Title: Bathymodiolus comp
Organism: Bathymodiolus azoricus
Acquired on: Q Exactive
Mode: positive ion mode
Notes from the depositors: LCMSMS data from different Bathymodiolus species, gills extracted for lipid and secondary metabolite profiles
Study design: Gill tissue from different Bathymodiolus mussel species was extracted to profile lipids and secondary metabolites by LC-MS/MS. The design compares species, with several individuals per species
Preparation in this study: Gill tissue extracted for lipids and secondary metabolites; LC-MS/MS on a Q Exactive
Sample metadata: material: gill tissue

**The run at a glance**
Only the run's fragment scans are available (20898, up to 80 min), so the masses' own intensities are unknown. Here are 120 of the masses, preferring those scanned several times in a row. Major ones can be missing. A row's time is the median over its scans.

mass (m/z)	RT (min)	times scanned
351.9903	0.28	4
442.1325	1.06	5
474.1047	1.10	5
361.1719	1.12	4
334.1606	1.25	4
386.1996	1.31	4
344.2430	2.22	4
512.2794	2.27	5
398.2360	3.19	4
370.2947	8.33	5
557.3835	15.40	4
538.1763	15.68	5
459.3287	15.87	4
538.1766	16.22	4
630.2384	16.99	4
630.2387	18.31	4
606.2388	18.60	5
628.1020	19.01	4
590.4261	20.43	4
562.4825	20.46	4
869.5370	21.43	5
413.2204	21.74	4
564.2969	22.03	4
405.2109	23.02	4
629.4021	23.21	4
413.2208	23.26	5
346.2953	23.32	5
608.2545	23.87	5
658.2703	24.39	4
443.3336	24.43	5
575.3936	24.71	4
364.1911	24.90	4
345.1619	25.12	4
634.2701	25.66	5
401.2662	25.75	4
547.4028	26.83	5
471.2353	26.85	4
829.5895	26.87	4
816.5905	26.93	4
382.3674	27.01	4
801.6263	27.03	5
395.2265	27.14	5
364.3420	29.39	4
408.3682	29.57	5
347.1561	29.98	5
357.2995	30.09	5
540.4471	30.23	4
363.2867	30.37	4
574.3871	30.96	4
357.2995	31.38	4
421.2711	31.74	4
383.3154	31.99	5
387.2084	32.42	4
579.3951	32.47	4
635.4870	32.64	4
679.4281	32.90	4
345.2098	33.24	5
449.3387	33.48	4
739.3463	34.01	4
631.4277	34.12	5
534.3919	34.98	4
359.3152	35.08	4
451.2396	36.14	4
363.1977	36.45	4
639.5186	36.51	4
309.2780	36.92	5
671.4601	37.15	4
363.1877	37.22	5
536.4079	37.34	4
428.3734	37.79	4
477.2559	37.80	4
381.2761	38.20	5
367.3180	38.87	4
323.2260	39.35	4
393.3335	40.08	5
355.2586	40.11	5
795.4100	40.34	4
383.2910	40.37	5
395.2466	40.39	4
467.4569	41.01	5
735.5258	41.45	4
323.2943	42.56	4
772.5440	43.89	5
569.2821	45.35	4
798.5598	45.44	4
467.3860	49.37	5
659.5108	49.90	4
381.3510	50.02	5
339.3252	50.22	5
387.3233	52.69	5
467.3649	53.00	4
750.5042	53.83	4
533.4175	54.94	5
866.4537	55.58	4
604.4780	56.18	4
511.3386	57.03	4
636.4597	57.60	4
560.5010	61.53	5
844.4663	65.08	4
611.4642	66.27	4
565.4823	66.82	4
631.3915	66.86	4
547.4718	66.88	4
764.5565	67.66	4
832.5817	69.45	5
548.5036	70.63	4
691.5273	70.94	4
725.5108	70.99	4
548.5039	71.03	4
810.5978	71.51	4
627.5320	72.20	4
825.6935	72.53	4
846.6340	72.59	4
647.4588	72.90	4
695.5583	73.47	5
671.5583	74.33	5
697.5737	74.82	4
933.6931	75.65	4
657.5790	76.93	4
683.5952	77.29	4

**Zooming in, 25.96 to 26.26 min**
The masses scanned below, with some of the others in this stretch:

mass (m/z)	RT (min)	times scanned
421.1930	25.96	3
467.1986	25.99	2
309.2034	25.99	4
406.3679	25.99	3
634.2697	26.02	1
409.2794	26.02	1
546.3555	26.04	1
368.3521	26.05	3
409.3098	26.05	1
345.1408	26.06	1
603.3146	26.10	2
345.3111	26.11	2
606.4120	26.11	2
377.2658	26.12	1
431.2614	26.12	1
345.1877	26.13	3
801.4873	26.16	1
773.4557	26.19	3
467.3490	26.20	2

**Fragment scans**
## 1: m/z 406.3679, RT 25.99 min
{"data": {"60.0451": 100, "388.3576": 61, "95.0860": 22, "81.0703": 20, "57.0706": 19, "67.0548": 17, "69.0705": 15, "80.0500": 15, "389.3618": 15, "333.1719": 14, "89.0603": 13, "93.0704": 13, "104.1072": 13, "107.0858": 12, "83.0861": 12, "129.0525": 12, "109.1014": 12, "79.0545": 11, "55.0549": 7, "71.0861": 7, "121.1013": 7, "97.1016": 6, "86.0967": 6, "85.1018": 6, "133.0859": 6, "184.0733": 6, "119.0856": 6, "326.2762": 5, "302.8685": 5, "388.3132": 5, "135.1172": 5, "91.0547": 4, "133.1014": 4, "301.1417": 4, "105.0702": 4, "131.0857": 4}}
Ion formula probably C26H48NO2+.
Fragment ions:
  m/z 55.0549 C4H7+
  m/z 57.0706 C4H9+
  m/z 60.0451 C2H6NO+
  m/z 67.0548 C5H7+
  m/z 69.0705 C5H9+
  m/z 71.0861 C5H11+
  m/z 79.0545 C6H7+
  m/z 80.0500 C5H6N+
  m/z 81.0703 C6H9+
  m/z 83.0861 C6H11+
  m/z 85.1018 C6H13+
  m/z 86.0967 C5H12N+
  m/z 91.0547 C7H7+
  m/z 93.0704 C7H9+
  m/z 95.0860 C7H11+
  m/z 97.1016 C7H13+
  m/z 104.1072 C5H14NO+
  m/z 105.0702 C8H9+
  m/z 107.0858 C8H11+
  m/z 109.1014 C8H13+
  m/z 119.0856 C9H11+
  m/z 121.1013 C9H13+
  m/z 131.0857 C10H11+
  m/z 133.1014 C10H13+
  m/z 135.1172 C10H15+
  m/z 388.3576 C26H46NO+

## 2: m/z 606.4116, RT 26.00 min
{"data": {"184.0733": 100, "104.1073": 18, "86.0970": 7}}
Likely the lipid PC 23:1 (C31H60NO8P, [M+H]+).
Fragment ions:
  m/z 86.0970 C5H12N+
  m/z 104.1073 C5H14NO+
  m/z 184.0733 C5H15NO4P+

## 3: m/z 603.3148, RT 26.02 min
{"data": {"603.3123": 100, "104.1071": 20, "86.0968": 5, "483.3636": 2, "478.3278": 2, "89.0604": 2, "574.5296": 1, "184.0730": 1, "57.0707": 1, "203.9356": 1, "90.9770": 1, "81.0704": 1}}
Low-mass fragments fit 104.1071 C5H14NO+, 89.0604 C4H9O2+, 86.0968 C5H12N+, 81.0704 C6H9+, 57.0707 C4H9+.

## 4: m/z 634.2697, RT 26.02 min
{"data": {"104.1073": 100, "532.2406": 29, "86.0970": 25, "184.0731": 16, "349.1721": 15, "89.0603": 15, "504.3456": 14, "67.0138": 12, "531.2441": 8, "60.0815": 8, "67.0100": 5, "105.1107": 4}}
Low-mass fragments fit 104.1073 C5H14NO+, 89.0603 C4H9O2+, 86.0970 C5H12N+, 60.0815 C3H10N+.

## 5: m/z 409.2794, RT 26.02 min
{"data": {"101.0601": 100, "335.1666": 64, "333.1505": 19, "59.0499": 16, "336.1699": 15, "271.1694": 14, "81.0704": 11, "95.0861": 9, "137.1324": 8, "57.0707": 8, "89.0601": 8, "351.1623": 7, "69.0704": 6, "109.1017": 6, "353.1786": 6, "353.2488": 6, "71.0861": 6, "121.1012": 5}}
C20H41O8+; most likely C20H40O8 as [M+H]+. No structure assigned. Likely class: Carboxylic acids and derivatives. A better scan would help confirm this.
Fragment ions:
  m/z 57.0707 C4H9+
  m/z 59.0499 C3H7O+
  m/z 69.0704 C5H9+
  m/z 71.0861 C5H11+
  m/z 81.0704 C6H9+
  m/z 89.0601 C4H9O2+
  m/z 95.0861 C7H11+
  m/z 101.0601 C5H9O2+
  m/z 109.1017 C8H13+
  m/z 121.1012 C9H13+
  m/z 137.1324 C10H17+

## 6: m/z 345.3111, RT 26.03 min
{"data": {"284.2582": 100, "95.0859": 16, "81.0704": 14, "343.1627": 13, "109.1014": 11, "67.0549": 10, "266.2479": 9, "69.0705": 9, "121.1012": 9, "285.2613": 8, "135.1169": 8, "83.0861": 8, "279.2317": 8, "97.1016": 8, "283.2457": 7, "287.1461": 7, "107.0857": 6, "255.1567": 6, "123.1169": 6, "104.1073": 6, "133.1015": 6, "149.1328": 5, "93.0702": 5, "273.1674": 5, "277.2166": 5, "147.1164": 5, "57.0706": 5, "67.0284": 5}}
Ion formula probably C19H41N2O3+.
Fragment ions:
  m/z 57.0706 C4H9+
  m/z 67.0284 C3H3N2+
  m/z 67.0549 C5H7+
  m/z 69.0705 C5H9+
  m/z 81.0704 C6H9+
  m/z 83.0861 C6H11+
  m/z 93.0702 C7H9+
  m/z 95.0859 C7H11+
  m/z 97.1016 C7H13+
  m/z 104.1073 C5H14NO+
  m/z 107.0857 C8H11+
  m/z 109.1014 C8H13+
  m/z 121.1012 C9H13+
  m/z 123.1169 C9H15+
  m/z 133.1015 C10H13+
  m/z 135.1169 C10H15+
  m/z 147.1164 C11H15+
  m/z 149.1328 C11H17+
  m/z 266.2479 C17H32NO+
  m/z 284.2582 C17H34NO2+

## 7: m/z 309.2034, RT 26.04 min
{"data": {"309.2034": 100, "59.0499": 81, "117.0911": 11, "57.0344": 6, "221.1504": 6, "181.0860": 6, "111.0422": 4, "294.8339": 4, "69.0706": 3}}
[M+Na]+ of C16H30O4; best candidate, uncertain: 2,2,4-Trimethyl-1,3-pentadienol diisobutyrate, CC(C)C(=O)OCC(C)(C)C(OC(=O)C(C)C)C(C)C.
Fragment ions:
  m/z 57.0344 C3H5O+
  m/z 59.0499 C3H7O+
  m/z 69.0706 C5H9+
  m/z 111.0422 C4H8NaO2+
  m/z 117.0911 C6H13O2+
  m/z 309.2034 C16H30NaO4+ (precursor)
Ranked candidates for C16H30O4 [M+Na]+:
  2,2,4-Trimethyl-1,3-pentadienol diisobutyrate, CC(C)C(=O)OCC(C)(C)C(OC(=O)C(C)C)C(C)C: 0.52
  other: 0.48

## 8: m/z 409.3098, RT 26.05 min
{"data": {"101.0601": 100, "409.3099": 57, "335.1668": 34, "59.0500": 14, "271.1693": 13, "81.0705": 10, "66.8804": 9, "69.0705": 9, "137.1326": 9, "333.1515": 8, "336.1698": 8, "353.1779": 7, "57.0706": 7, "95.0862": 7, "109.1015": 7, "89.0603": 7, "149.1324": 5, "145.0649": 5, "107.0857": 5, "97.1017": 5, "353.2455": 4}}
Ion formula probably C28H41O2+.
Fragment ions:
  m/z 57.0706 C4H9+
  m/z 59.0500 C3H7O+
  m/z 69.0705 C5H9+
  m/z 81.0705 C6H9+
  m/z 95.0862 C7H11+
  m/z 97.1017 C7H13+
  m/z 101.0601 C5H9O2+
  m/z 107.0857 C8H11+
  m/z 109.1015 C8H13+
  m/z 137.1326 C10H17+
  m/z 145.0649 C10H9O+
  m/z 149.1324 C11H17+
  m/z 271.1693 C18H23O2+
  m/z 409.3099 C28H41O2+ (precursor)

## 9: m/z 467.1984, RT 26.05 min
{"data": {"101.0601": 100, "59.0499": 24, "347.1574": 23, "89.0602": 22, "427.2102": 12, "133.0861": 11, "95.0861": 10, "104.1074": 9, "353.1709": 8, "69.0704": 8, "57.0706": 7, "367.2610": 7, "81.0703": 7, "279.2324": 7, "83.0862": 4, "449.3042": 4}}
Low-mass fragments fit 133.0861 C6H13O3+, 104.1074 C5H14NO+, 101.0601 C5H9O2+, 95.0861 C7H11+, 89.0602 C4H9O2+, 81.0703 C6H9+, 69.0704 C5H9+, 59.0499 C3H7O+, 57.0706 C4H9+. Formula candidates: C17H31N4O11+, score 0.41.

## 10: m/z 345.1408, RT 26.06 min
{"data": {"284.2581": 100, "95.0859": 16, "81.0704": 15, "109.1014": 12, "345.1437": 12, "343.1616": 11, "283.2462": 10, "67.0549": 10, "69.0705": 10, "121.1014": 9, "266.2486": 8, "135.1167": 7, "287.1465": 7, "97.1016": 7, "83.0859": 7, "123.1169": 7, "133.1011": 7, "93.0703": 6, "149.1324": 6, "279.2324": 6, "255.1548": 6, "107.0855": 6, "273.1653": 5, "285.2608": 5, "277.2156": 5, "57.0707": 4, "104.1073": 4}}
Low-mass fragments fit 149.1324 C11H17+, 135.1167 C10H15+, 133.1011 C10H13+, 123.1169 C9H15+, 121.1014 C9H13+, 109.1014 C8H13+, 107.0855 C8H11+, 97.1016 C7H13+, 95.0859 C7H11+, 93.0703 C7H9+, 83.0859 C6H11+, 81.0704 C6H9+, 69.0705 C5H9+, 67.0549 C5H7+.

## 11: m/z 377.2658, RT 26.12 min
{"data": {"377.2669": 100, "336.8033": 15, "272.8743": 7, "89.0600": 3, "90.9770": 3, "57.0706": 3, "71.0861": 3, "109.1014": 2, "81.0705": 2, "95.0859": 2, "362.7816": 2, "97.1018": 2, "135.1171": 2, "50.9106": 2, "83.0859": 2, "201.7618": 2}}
Composition C21H38NaO4+; not identified further. This ion alone may not settle the call.

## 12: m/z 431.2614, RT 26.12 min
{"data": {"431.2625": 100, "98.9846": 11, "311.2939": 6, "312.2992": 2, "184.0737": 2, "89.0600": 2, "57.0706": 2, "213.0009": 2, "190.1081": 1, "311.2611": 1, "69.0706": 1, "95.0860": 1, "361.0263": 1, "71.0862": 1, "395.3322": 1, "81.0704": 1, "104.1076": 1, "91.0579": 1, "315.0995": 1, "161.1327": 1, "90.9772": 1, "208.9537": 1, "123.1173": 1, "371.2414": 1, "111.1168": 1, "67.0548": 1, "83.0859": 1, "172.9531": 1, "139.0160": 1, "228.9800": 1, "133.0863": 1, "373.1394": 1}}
C20H40NaO8+; most likely C20H40O8 as [M+Na]+. No structure assigned. This ion alone may not settle the call.
Fragment ions:
  m/z 57.0706 C4H9+
  m/z 67.0548 C5H7+
  m/z 69.0706 C5H9+
  m/z 71.0862 C5H11+
  m/z 81.0704 C6H9+
  m/z 83.0859 C6H11+
  m/z 89.0600 C4H9O2+
  m/z 95.0860 C7H11+
  m/z 111.1168 C8H15+
  m/z 123.1173 C9H15+
  m/z 133.0863 C6H13O3+
  m/z 161.1327 C12H17+
  m/z 371.2414 C18H36NaO6+
  m/z 431.2625 C20H40NaO8+ (precursor)

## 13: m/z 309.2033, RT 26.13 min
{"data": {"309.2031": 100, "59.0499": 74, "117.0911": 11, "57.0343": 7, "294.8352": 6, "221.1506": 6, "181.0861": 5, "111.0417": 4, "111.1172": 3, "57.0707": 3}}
[M+Na]+ of C16H30O4; best candidate, uncertain: 2,2,4-Trimethyl-1,3-pentadienol diisobutyrate, CC(C)C(=O)OCC(C)(C)C(OC(=O)C(C)C)C(C)C.
Fragment ions:
  m/z 57.0343 C3H5O+
  m/z 57.0707 C4H9+
  m/z 59.0499 C3H7O+
  m/z 111.0417 C4H8NaO2+
  m/z 111.1172 C8H15+
  m/z 117.0911 C6H13O2+
  m/z 309.2031 C16H30NaO4+ (precursor)
Ranked candidates for C16H30O4 [M+Na]+:
  2,2,4-Trimethyl-1,3-pentadienol diisobutyrate, CC(C)C(=O)OCC(C)(C)C(OC(=O)C(C)C)C(C)C: 0.52
  other: 0.48

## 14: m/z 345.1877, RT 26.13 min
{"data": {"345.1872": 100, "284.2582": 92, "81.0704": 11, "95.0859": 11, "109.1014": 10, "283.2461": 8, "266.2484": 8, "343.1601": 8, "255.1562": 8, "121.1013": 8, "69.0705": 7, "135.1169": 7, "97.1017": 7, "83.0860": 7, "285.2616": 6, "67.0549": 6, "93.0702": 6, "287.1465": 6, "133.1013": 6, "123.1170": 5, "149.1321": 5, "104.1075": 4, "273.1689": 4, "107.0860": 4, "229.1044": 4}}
Low-mass fragments fit 135.1169 C10H15+, 133.1013 C10H13+, 123.1170 C9H15+, 121.1013 C9H13+, 109.1014 C8H13+, 97.1017 C7H13+, 95.0859 C7H11+, 93.0702 C7H9+, 83.0860 C6H11+, 81.0704 C6H9+, 69.0705 C5H9+, 67.0549 C5H7+.

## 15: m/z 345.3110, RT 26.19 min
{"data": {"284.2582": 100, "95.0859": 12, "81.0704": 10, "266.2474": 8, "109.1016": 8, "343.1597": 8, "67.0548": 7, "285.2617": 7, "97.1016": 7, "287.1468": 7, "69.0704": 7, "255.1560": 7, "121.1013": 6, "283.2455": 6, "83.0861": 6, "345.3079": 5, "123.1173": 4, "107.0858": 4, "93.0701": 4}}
Ion formula probably C19H41N2O3+.
Fragment ions:
  m/z 67.0548 C5H7+
  m/z 69.0704 C5H9+
  m/z 81.0704 C6H9+
  m/z 83.0861 C6H11+
  m/z 93.0701 C7H9+
  m/z 95.0859 C7H11+
  m/z 97.1016 C7H13+
  m/z 107.0858 C8H11+
  m/z 109.1016 C8H13+
  m/z 121.1013 C9H13+
  m/z 123.1173 C9H15+
  m/z 266.2474 C17H32NO+
  m/z 284.2582 C17H34NO2+

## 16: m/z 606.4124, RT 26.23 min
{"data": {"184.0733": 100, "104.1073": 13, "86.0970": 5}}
Likely the lipid PC 23:1 (C31H60NO8P, [M+H]+).
Fragment ions:
  m/z 86.0970 C5H12N+
  m/z 104.1073 C5H14NO+
  m/z 184.0733 C5H15NO4P+

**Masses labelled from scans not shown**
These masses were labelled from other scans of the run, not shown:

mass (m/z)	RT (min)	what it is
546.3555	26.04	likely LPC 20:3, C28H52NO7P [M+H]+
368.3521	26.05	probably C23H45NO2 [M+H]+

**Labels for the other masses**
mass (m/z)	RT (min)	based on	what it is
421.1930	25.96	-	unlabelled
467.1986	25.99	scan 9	unlabelled
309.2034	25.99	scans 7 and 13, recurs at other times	tentatively 2,2,4-Trimethyl-1,3-pentadienol diisobutyrate, C16H30O4 [M+Na]+, usually a lab contaminant (perhaps background, or a peak's tail)
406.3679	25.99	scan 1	tentatively C26H48NO2+
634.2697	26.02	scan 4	unlabelled
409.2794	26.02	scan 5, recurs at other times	probably C20H40O8 [M+H]+ (perhaps background, or a peak's tail)
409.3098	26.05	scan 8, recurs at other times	tentatively C28H41O2+ (perhaps background, or a peak's tail)
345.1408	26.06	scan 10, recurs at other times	unlabelled (perhaps background, or a peak's tail)
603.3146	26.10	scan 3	unlabelled
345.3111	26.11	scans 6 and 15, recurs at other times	tentatively C19H41N2O3+ (perhaps background, or a peak's tail)
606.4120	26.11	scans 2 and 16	likely PC 23:1, C31H60NO8P [M+H]+
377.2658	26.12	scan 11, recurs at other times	probably C21H38NaO4+ (perhaps background, or a peak's tail)
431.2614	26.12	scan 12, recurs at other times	probably C20H40O8 [M+Na]+ (perhaps background, or a peak's tail)
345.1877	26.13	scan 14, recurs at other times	unlabelled (perhaps background, or a peak's tail)
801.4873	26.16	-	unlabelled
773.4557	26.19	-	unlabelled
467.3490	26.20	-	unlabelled